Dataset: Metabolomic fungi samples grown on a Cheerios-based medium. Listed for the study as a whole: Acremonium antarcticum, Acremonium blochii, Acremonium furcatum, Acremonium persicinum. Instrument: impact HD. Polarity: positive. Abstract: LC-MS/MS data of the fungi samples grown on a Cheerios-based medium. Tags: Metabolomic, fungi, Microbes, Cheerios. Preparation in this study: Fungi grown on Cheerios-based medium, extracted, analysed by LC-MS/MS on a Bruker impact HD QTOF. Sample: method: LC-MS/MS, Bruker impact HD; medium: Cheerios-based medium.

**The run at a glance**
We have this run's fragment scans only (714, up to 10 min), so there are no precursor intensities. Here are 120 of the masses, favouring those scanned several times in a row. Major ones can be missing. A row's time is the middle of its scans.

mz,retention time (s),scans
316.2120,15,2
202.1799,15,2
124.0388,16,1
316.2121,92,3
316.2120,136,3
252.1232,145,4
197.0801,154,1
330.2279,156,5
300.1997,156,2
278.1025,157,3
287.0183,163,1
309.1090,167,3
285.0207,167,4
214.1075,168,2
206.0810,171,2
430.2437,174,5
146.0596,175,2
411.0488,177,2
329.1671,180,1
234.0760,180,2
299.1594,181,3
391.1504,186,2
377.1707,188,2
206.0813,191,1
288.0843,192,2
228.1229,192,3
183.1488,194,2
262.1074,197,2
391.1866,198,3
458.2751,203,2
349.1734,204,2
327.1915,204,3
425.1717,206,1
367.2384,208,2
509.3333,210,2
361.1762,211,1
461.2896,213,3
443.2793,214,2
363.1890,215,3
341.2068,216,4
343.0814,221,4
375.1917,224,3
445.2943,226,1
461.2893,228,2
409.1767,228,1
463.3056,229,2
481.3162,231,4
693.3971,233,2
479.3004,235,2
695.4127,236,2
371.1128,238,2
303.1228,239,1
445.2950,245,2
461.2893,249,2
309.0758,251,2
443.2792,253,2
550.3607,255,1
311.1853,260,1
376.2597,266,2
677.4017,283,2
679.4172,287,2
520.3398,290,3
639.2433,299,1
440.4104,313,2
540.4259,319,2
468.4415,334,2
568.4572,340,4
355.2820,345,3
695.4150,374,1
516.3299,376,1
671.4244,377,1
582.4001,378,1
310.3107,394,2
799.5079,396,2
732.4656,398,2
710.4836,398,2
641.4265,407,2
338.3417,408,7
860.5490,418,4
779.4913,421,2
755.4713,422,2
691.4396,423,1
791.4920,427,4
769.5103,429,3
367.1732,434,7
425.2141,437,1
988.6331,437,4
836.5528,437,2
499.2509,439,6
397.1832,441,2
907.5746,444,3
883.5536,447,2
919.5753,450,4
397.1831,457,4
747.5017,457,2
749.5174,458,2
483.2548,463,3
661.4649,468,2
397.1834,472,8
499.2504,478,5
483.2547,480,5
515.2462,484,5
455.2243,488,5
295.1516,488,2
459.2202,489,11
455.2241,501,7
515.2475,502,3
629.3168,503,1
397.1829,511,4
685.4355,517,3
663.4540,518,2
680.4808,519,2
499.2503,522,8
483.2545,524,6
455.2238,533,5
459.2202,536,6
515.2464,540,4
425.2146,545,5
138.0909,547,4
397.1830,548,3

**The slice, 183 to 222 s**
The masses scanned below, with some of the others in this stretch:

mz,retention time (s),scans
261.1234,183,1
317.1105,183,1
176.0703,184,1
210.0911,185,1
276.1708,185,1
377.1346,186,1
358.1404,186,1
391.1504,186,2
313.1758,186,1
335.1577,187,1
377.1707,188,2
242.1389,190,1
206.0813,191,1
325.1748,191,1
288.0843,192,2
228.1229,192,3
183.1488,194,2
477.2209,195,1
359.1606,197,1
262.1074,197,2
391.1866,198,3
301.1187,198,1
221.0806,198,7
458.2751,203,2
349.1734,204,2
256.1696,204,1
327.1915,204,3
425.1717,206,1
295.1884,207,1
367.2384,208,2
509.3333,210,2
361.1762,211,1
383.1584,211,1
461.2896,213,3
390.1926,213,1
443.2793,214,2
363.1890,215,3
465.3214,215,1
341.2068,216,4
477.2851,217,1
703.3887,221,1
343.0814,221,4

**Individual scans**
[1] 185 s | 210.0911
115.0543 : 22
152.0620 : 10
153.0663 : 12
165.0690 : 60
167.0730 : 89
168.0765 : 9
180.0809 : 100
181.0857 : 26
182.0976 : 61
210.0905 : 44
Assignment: Ion formula C14H12NO+; adduct and structure open.
Annotated peaks:
m/z 115.0543 C9H7+ loss of C5H5NO
m/z 165.0690 C13H9+ loss of CH3NO
m/z 167.0730 C12H9N+•
m/z 180.0809 C13H10N+ loss of CH2O
m/z 210.0905 C14H12NO+ (precursor)

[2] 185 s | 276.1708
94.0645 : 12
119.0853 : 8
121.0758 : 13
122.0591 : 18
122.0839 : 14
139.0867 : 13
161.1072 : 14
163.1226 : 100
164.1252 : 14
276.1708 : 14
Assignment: Best ion formula, uncertain: C15H22N3O2+.
Annotated peaks:
m/z 94.0645 C6H8N+
m/z 119.0853 C9H11+
m/z 121.0758 C7H9N2+
m/z 122.0591 C7H8NO+
m/z 122.0839 C7H10N2+•
m/z 139.0867 C7H11N2O+
m/z 161.1072 C10H13N2+
m/z 163.1226 C10H15N2+
m/z 276.1708 C15H22N3O2+ (precursor)

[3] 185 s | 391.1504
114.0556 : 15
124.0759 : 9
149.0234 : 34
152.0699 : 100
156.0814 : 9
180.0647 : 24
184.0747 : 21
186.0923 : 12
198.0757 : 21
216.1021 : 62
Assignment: By mass alone: 152.0699 C8H10NO2+, 124.0759 C7H10NO+. Formula: undetermined. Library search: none.

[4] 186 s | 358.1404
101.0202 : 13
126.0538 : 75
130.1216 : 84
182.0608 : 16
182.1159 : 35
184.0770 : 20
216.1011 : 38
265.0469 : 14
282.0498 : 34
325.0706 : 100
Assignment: Formula: undetermined. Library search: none.

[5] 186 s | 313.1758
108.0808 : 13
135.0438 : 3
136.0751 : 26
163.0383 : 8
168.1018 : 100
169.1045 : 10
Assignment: Best ion formula, uncertain: C15H25N2O5+.
Annotated peaks:
m/z 108.0808 C7H10N+
m/z 136.0751 C8H10NO+
m/z 163.0383 C9H7O3+
m/z 168.1018 C9H14NO2+
Candidates for C15H24N2O5 [M+H]+, with the chance of each:
COC(=O)C12CCCN1C(=O)C(NC(=O)OC(C)(C)C)CC2, p=11%
COC(=O)C1CCC2CCC(NC(=O)OC(C)(C)C)C(=O)N21, p=4%
none of these, p=85%

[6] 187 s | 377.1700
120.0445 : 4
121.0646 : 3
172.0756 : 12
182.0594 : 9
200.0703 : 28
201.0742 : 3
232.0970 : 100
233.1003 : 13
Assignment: Best ion formula, uncertain: C19H25N2O6+.
Annotated peaks:
m/z 120.0445 C7H6NO+
m/z 172.0756 C11H10NO+
m/z 182.0594 C12H8NO+
m/z 200.0703 C12H10NO2+
m/z 232.0970 C13H14NO3+

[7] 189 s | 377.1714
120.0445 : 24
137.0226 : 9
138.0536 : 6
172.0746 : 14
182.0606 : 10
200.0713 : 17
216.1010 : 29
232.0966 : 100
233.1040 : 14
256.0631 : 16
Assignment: Best ion formula, uncertain: C19H25N2O6+.
Annotated peaks:
m/z 120.0445 C7H6NO+
m/z 137.0226 C7H5O3+
m/z 138.0536 C7H8NO2+
m/z 172.0746 C11H10NO+
m/z 216.1010 C13H14NO2+
m/z 232.0966 C13H14NO3+
m/z 233.1040 C13H15NO3+•

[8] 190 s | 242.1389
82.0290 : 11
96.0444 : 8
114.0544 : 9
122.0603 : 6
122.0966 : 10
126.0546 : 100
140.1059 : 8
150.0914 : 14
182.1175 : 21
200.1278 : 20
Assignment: Likely formula C12H19NO4 ([M+H]+, ion C12H20NO4+).
Annotated peaks:
m/z 82.0290 C4H4NO+
m/z 96.0444 C5H6NO+
m/z 114.0544 C5H8NO2+
m/z 122.0603 C7H8NO+
m/z 122.0966 C8H12N+
m/z 126.0546 C6H8NO2+
m/z 140.1059 C8H14NO+
m/z 150.0914 C9H12NO+ loss of C3H8O3
m/z 182.1175 C10H16NO2+ loss of C2H4O2
m/z 200.1278 C10H18NO3+ loss of C2H2O

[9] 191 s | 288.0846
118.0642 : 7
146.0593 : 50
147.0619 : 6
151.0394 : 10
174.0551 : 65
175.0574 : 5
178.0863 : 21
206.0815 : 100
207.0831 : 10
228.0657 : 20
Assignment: Best ion formula, uncertain: C13H15NNaO5+. Another ion of the same compound would help confirm this.
Annotated peaks:
m/z 118.0642 C8H8N+
m/z 146.0593 C9H8NO+
m/z 151.0394 C8H7O3+
m/z 174.0551 C10H8NO2+
m/z 178.0863 C10H12NO2+
m/z 206.0815 C11H12NO3+ loss of C2H3NaO2
m/z 228.0657 C13H10NO3+

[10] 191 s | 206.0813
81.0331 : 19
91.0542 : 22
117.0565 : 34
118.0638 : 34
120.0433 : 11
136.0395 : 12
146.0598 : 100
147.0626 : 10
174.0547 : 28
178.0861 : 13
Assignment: Likely formula C11H11NO3 ([M+H]+, ion C11H12NO3+).
Annotated peaks:
m/z 81.0331 C5H5O+
m/z 91.0542 C7H7+
m/z 117.0565 C8H7N+•
m/z 120.0433 C7H6NO+ loss of C4H6O2
m/z 136.0395 C7H6NO2+ loss of C4H6O
m/z 146.0598 C9H8NO+ loss of C2H4O2
m/z 174.0547 C10H8NO2+ loss of CH4O
m/z 178.0861 C10H12NO2+ loss of CO

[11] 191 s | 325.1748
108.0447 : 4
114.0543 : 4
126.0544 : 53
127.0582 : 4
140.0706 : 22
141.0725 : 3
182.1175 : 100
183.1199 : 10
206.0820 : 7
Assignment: By mass alone: 140.0706 C7H10NO2+, 126.0544 C6H8NO2+. Tentative formulas, best first: C16H25N2O5+, score 0.12. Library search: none.

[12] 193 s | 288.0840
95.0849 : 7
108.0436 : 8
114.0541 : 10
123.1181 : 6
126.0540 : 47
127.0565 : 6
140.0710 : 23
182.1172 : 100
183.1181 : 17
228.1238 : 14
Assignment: Best ion formula, uncertain: C13H15NNaO5+. Another ion of the same compound would help confirm this. Some main peaks are unassigned, so the spectrum may be mixed.

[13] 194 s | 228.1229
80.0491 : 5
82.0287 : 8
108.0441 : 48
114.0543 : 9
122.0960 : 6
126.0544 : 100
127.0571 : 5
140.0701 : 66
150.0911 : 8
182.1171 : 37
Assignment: Likely formula C11H17NO4 ([M+H]+, ion C11H18NO4+). Class: Carboxylic acids and derivatives.
Annotated peaks:
m/z 80.0491 C5H6N+
m/z 82.0287 C4H4NO+
m/z 108.0441 C6H6NO+
m/z 114.0543 C5H8NO2+
m/z 122.0960 C8H12N+
m/z 126.0544 C6H8NO2+
m/z 140.0701 C7H10NO2+ loss of C4H8O2
m/z 150.0911 C9H12NO+ loss of C2H6O3
m/z 182.1171 C10H16NO2+ loss of CH2O2

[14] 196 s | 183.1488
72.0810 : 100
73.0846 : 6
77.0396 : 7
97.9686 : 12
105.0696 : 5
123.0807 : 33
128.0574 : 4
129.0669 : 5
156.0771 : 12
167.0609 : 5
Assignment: Ion formula C10H19N2O+; adduct and structure open. A better scan would help confirm this.
Annotated peaks:
m/z 72.0810 C4H10N+
m/z 105.0696 C8H9+

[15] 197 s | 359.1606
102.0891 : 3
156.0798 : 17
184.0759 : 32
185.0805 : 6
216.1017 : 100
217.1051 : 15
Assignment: Mass differences fit C8H13NO5 to 156.0798. By mass alone: 156.0798 C11H10N+. Formula: undetermined. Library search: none.

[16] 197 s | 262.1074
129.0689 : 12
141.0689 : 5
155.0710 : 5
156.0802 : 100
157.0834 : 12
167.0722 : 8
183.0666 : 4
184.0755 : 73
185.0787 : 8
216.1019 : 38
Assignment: Formula C14H15NO4 ([M+H]+), rings plus double bonds: 8. No structure assigned.
Annotated peaks:
m/z 129.0689 C10H9+
m/z 141.0689 C11H9+
m/z 156.0802 C11H10N+
m/z 184.0755 C12H10NO+ loss of C2H6O3
m/z 216.1019 C13H14NO2+ loss of CH2O2

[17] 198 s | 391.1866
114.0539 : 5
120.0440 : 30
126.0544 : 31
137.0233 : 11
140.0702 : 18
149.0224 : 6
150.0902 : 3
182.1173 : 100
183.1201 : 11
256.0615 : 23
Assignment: By mass alone: 140.0702 C7H10NO2+, 126.0544 C6H8NO2+. Formula: undetermined. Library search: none.

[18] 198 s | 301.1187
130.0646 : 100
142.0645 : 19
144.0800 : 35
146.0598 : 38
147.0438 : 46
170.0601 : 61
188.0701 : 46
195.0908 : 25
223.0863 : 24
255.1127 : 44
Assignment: Likely formula C16H16N2O4 ([M+H]+, ion C16H17N2O4+).
Annotated peaks:
m/z 130.0646 C9H8N+
m/z 142.0645 C10H8N+
m/z 144.0800 C10H10N+
m/z 146.0598 C9H8NO+
m/z 147.0438 C9H7O2+
m/z 170.0601 C11H8NO+
m/z 188.0701 C11H10NO2+
m/z 195.0908 C13H11N2+
m/z 223.0863 C14H11N2O+ loss of C2H6O3
m/z 255.1127 C15H15N2O2+ loss of CH2O2
Candidates for C16H16N2O4 [M+H]+, with the chance of each:
COC1=CC(=O)N(C(Cc2c[nH]c3ccccc23)C(=O)O)C1 (in silico), p=19%
none of these, p=81%

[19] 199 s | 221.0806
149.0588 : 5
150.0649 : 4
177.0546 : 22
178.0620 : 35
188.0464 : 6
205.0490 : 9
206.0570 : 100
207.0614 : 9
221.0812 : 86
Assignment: Level 3: C12H12O4 | [M+H]+ | Eugenitin or isomer | COc1cc2oc(C)cc(=O)c2c(O)c1C. (Organoheterocyclic compounds / Benzopyrans).
Annotated peaks:
m/z 149.0588 C9H9O2+ loss of C3H4O2
m/z 177.0546 C10H9O3+ loss of C2H4O
m/z 178.0620 C10H10O3+•
m/z 205.0490 C11H9O4+ loss of CH4
m/z 206.0570 C11H10O4+•
m/z 221.0812 C12H13O4+ (precursor)

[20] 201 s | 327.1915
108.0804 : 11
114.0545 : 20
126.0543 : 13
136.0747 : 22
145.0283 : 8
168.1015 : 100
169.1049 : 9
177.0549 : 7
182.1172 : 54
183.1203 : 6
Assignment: Best ion formula, uncertain: C16H27N2O5+.
Annotated peaks:
m/z 108.0804 C7H10N+
m/z 114.0545 C5H8NO2+
m/z 126.0543 C6H8NO2+
m/z 136.0747 C8H10NO+
m/z 145.0283 C9H5O2+
m/z 168.1015 C9H14NO2+
m/z 177.0549 C10H9O3+
m/z 182.1172 C10H16NO2+

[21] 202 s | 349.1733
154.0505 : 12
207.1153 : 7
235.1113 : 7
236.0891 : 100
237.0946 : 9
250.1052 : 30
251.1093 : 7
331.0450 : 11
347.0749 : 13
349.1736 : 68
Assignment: Best ion formula, uncertain: C16H26N2NaO5+. Another ion of the same compound would help confirm this.
Annotated peaks:
m/z 236.0891 C10H15NNaO4+
m/z 250.1052 C11H17NNaO4+ loss of C5H9NO
m/z 349.1736 C16H26N2NaO5+ (precursor)

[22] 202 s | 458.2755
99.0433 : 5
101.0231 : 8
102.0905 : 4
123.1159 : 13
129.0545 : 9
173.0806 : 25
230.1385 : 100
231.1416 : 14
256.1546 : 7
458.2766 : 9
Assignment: Likely formula C23H39NO8 ([M+H]+, ion C23H40NO8+). Class: Carboxylic acids and derivatives.
Annotated peaks:
m/z 99.0433 C5H7O2+
m/z 101.0231 C4H5O3+
m/z 123.1159 C9H15+
m/z 129.0545 C6H9O3+
m/z 173.0806 C8H13O4+
m/z 230.1385 C11H20NO4+
m/z 256.1546 C13H22NO4+
m/z 458.2766 C23H40NO8+ (precursor)
Candidates for C23H39NO8 [M+H]+, with the chance of each:
CCOC(=O)CCC(=O)OCCN1C(C)(C)CC(OC(=O)CCC(=O)OCC)CC1(C)C (in silico), p=22%
none of these, p=78%

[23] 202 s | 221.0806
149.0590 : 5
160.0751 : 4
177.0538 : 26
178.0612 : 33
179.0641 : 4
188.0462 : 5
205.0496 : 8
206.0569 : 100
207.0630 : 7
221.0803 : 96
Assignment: Likely Eugenitin, COc1cc2oc(C)cc(=O)c2c(O)c1C or a close isomer (C12H12O4, [M+H]+). Class: Benzopyrans.
Annotated peaks:
m/z 149.0590 C9H9O2+ loss of C3H4O2
m/z 177.0538 C10H9O3+ loss of C2H4O
m/z 178.0612 C10H10O3+•
m/z 205.0496 C11H9O4+ loss of CH4
m/z 206.0569 C11H10O4+•
m/z 221.0803 C12H13O4+ (precursor)
Candidates for C12H12O4 [M+H]+, with the chance of each:
Eugenitin, COc1cc2oc(C)cc(=O)c2c(O)c1C, p=31%
2,6-dimethyl-5-methoxyl-7-hydroxylchromone, COc1c(C)c(O)cc2oc(C)cc(=O)c12, p=6%
Isoeugenitin, COc1cc(O)c2c(=O)cc(C)oc2c1C, p=4%
none of these, p=59%

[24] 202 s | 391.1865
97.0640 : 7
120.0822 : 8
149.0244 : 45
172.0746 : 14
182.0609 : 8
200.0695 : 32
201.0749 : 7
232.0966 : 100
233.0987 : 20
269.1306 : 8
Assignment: Best ion formula, uncertain: C20H27N2O6+.
Annotated peaks:
m/z 97.0640 C6H9O+
m/z 172.0746 C11H10NO+
m/z 200.0695 C12H10NO2+
m/z 232.0966 C13H14NO3+

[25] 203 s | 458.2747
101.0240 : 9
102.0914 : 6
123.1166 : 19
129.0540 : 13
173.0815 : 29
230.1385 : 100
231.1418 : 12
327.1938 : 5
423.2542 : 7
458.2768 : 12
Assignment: Likely formula C23H39NO8 ([M+H]+, ion C23H40NO8+). Class: Carboxylic acids and derivatives.
Annotated peaks:
m/z 101.0240 C4H5O3+
m/z 102.0914 C5H12NO+
m/z 123.1166 C9H15+
m/z 129.0540 C6H9O3+
m/z 230.1385 C11H20NO4+
m/z 327.1938 C21H27O3+
m/z 458.2768 C23H40NO8+ (precursor)
Candidates for C23H39NO8 [M+H]+, with the chance of each:
CCOC(=O)CCC(=O)OCCN1C(C)(C)CC(OC(=O)CCC(=O)OCC)CC1(C)C (in silico), p=22%
none of these, p=78%

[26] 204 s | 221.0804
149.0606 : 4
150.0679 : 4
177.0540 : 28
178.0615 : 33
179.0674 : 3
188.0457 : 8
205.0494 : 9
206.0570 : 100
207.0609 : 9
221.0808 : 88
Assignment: C12H12O4, [M+H]+: Eugenitin or an isomer (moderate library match). COc1cc2oc(C)cc(=O)c2c(O)c1C. Class: Organoheterocyclic compounds / Benzopyrans.
Annotated peaks:
m/z 177.0540 C10H9O3+ loss of C2H4O
m/z 178.0615 C10H10O3+•
m/z 205.0494 C11H9O4+ loss of CH4
m/z 206.0570 C11H10O4+•
m/z 221.0808 C12H13O4+ (precursor)

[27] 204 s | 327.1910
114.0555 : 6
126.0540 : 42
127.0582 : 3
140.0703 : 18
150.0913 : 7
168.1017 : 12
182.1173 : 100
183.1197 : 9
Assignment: Best ion formula, uncertain: C16H27N2O5+.
Annotated peaks:
m/z 114.0555 C5H8NO2+
m/z 126.0540 C6H8NO2+
m/z 140.0703 C7H10NO2+
m/z 150.0913 C9H12NO+
m/z 168.1017 C9H14NO2+
m/z 182.1173 C10H16NO2+

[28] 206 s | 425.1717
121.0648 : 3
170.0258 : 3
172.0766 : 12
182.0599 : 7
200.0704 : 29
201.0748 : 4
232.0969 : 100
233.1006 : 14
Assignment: Formula: undetermined. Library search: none.

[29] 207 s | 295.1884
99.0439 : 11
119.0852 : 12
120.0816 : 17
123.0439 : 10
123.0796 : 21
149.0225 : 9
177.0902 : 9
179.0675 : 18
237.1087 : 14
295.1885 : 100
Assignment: By mass alone: 119.0852 C9H11+, 99.0439 C5H7O2+. Formula: undetermined. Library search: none.

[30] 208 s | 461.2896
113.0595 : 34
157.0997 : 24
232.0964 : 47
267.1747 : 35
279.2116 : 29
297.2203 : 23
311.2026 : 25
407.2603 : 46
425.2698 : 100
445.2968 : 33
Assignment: Likely formula C27H40O6 ([M+H]+, ion C27H41O6+).

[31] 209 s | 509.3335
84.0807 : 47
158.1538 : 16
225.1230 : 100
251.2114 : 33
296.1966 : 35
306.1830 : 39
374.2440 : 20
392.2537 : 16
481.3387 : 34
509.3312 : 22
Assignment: Likely formula C26H44N4O6 ([M+H]+, ion C26H45N4O6+).
Annotated peaks:
m/z 84.0807 C5H10N+
m/z 158.1538 C9H20NO+
m/z 225.1230 C11H17N2O3+
m/z 251.2114 C15H27N2O+
m/z 296.1966 C15H26N3O3+
m/z 306.1830 C18H26O4+•
m/z 392.2537 C21H34N3O4+
m/z 481.3387 C25H45N4O5+ loss of CO
m/z 509.3312 C26H45N4O6+ (precursor)

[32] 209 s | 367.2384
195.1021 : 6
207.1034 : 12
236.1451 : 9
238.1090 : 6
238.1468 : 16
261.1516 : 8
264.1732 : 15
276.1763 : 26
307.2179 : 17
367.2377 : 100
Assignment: Ion formula C23H31N2O2+; adduct and structure open. A better scan would help confirm this.

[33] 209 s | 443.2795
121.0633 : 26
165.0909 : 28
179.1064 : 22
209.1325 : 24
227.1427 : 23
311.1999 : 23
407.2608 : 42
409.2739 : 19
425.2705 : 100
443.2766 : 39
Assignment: Comes out with scan 30, and the two masses fit one molecule, C27H40O6, as [M+H]+ there and [M+H-H2O]+ here. So this ion is probably C27H39O5+.

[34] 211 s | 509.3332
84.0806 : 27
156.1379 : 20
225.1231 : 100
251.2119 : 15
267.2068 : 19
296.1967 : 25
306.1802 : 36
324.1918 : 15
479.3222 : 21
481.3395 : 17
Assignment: Likely formula C26H44N4O6 ([M+H]+, ion C26H45N4O6+).
Annotated peaks:
m/z 84.0806 C5H10N+
m/z 156.1379 C9H18NO+
m/z 225.1231 C11H17N2O3+
m/z 251.2119 C15H27N2O+
m/z 267.2068 C15H27N2O2+
m/z 296.1967 C15H26N3O3+
m/z 306.1802 C16H24N3O3+
m/z 324.1918 C16H26N3O4+
m/z 479.3222 C25H43N4O5+ loss of CH2O

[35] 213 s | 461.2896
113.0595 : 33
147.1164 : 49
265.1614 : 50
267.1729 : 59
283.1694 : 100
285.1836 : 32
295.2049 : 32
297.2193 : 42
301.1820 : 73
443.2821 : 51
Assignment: Ion formula C27H41O6+; adduct and structure open.
Annotated peaks:
m/z 113.0595 C6H9O2+
m/z 147.1164 C11H15+
m/z 267.1729 C19H23O+
m/z 283.1694 C19H23O2+
m/z 285.1836 C19H25O2+
m/z 295.2049 C21H27O+

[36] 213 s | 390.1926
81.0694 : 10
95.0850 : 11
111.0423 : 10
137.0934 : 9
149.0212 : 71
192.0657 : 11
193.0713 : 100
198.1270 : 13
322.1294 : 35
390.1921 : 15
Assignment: Likely Roquefortine C, C=CC(C)(C)C12CC3C(O)=NC(=Cc4cnc[nH]4)C(=O)N3C1Nc1ccccc12 (C22H23N5O2, [M+H]+).
Annotated peaks:
m/z 81.0694 C6H9+
m/z 95.0850 C7H11+
m/z 193.0713 C8H9N4O2+
m/z 198.1270 C14H16N+
m/z 322.1294 C17H16N5O2+ loss of C5H8
m/z 390.1921 C22H24N5O2+ (precursor)
Candidates for C22H23N5O2 [M+H]+, with the chance of each:
Roquefortine C, C=CC(C)(C)C12CC3C(O)=NC(=Cc4cnc[nH]4)C(=O)N3C1Nc1ccccc12, p=77%
CC(C)=CCn1cc(CC2NC(=O)C(=Cc3cnc[nH]3)NC2=O)c2ccccc21, p=6%
none of these, p=17%

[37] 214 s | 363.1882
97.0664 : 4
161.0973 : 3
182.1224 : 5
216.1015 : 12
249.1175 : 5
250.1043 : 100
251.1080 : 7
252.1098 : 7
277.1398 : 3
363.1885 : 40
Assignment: Best ion formula, uncertain: C17H28N2NaO5+. Another ion of the same compound would help confirm this.
Annotated peaks:
m/z 250.1043 C11H17NNaO4+
m/z 363.1885 C17H28N2NaO5+ (precursor)

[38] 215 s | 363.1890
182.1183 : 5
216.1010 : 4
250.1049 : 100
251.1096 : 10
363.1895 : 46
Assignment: Likely formula C17H28N2O5 ([M+Na]+, ion C17H28N2NaO5+). Class: Carboxylic acids and derivatives.
Annotated peaks:
m/z 250.1049 C11H17NNaO4+
m/z 363.1895 C17H28N2NaO5+ (precursor)

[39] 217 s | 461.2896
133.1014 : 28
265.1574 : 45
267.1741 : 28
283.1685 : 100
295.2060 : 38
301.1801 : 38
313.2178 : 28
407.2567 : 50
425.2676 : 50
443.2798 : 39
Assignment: Ion formula C27H41O6+; adduct and structure open.
Annotated peaks:
m/z 133.1014 C10H13+
m/z 267.1741 C19H23O+
m/z 283.1685 C19H23O2+
m/z 295.2060 C21H27O+
m/z 301.1801 C19H25O3+
m/z 407.2567 C27H35O3+ loss of 3 H2O
m/z 425.2676 C27H37O4+ loss of 2 H2O
m/z 443.2798 C27H39O5+ loss of H2O

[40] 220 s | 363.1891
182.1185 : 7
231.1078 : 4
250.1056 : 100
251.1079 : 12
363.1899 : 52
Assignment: Likely formula C17H28N2O5 ([M+Na]+, ion C17H28N2NaO5+).

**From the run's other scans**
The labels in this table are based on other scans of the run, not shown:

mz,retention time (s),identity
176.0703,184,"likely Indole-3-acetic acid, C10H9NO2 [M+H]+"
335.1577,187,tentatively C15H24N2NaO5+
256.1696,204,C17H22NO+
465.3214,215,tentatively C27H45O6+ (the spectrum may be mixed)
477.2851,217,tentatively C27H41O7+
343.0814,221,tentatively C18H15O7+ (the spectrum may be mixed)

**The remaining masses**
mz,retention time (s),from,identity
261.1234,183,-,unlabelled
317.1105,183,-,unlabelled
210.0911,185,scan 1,C14H12NO+
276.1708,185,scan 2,tentatively C15H22N3O2+
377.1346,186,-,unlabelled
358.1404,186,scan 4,unlabelled
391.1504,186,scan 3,unlabelled
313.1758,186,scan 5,tentatively C15H25N2O5+
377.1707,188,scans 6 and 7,tentatively C19H25N2O6+
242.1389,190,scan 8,probably C12H19NO4 [M+H]+
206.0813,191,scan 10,probably C11H11NO3 [M+H]+
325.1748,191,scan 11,unlabelled
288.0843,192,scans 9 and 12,tentatively C13H15NNaO5+
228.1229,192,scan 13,probably C11H17NO4 [M+H]+
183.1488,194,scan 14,probably C10H19N2O+
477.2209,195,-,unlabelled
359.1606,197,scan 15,unlabelled
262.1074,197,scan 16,probably C14H15NO4 [M+H]+
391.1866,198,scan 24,tentatively C20H27N2O6+
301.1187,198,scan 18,probably C16H16N2O4 [M+H]+
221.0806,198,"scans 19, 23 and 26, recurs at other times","likely Eugenitin or an isomer, C12H12O4 [M+H]+ (perhaps background, or a peak's tail)"
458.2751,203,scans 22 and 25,probably C23H39NO8 [M+H]+
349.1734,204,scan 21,tentatively C16H26N2NaO5+
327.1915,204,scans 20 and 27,tentatively C16H27N2O5+
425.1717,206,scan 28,unlabelled
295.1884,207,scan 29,unlabelled
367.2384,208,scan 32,probably C23H31N2O2+
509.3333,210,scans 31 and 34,probably C26H44N4O6 [M+H]+
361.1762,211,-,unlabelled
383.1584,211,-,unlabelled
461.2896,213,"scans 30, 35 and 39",probably C27H40O6 [M+H]+
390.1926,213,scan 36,"likely Roquefortine C, C22H23N5O2 [M+H]+"
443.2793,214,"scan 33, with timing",probably [M+H-H2O]+ of the molecule that gives 461.2896 (C27H40O6)
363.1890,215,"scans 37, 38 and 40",probably C17H28N2O5 [M+Na]+
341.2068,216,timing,probably [M+H]+ of the molecule that gives 363.1890 (C17H28N2O5)
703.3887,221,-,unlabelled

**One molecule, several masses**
- At 213 s, 2 masses probably come from one molecule, C27H40O6: 461.2896 [M+H]+ and 443.2793 [M+H-H2O]+.
- At 215 s, 2 masses probably come from one molecule, C17H28N2O5: 363.1890 [M+Na]+ and 341.2068 [M+H]+.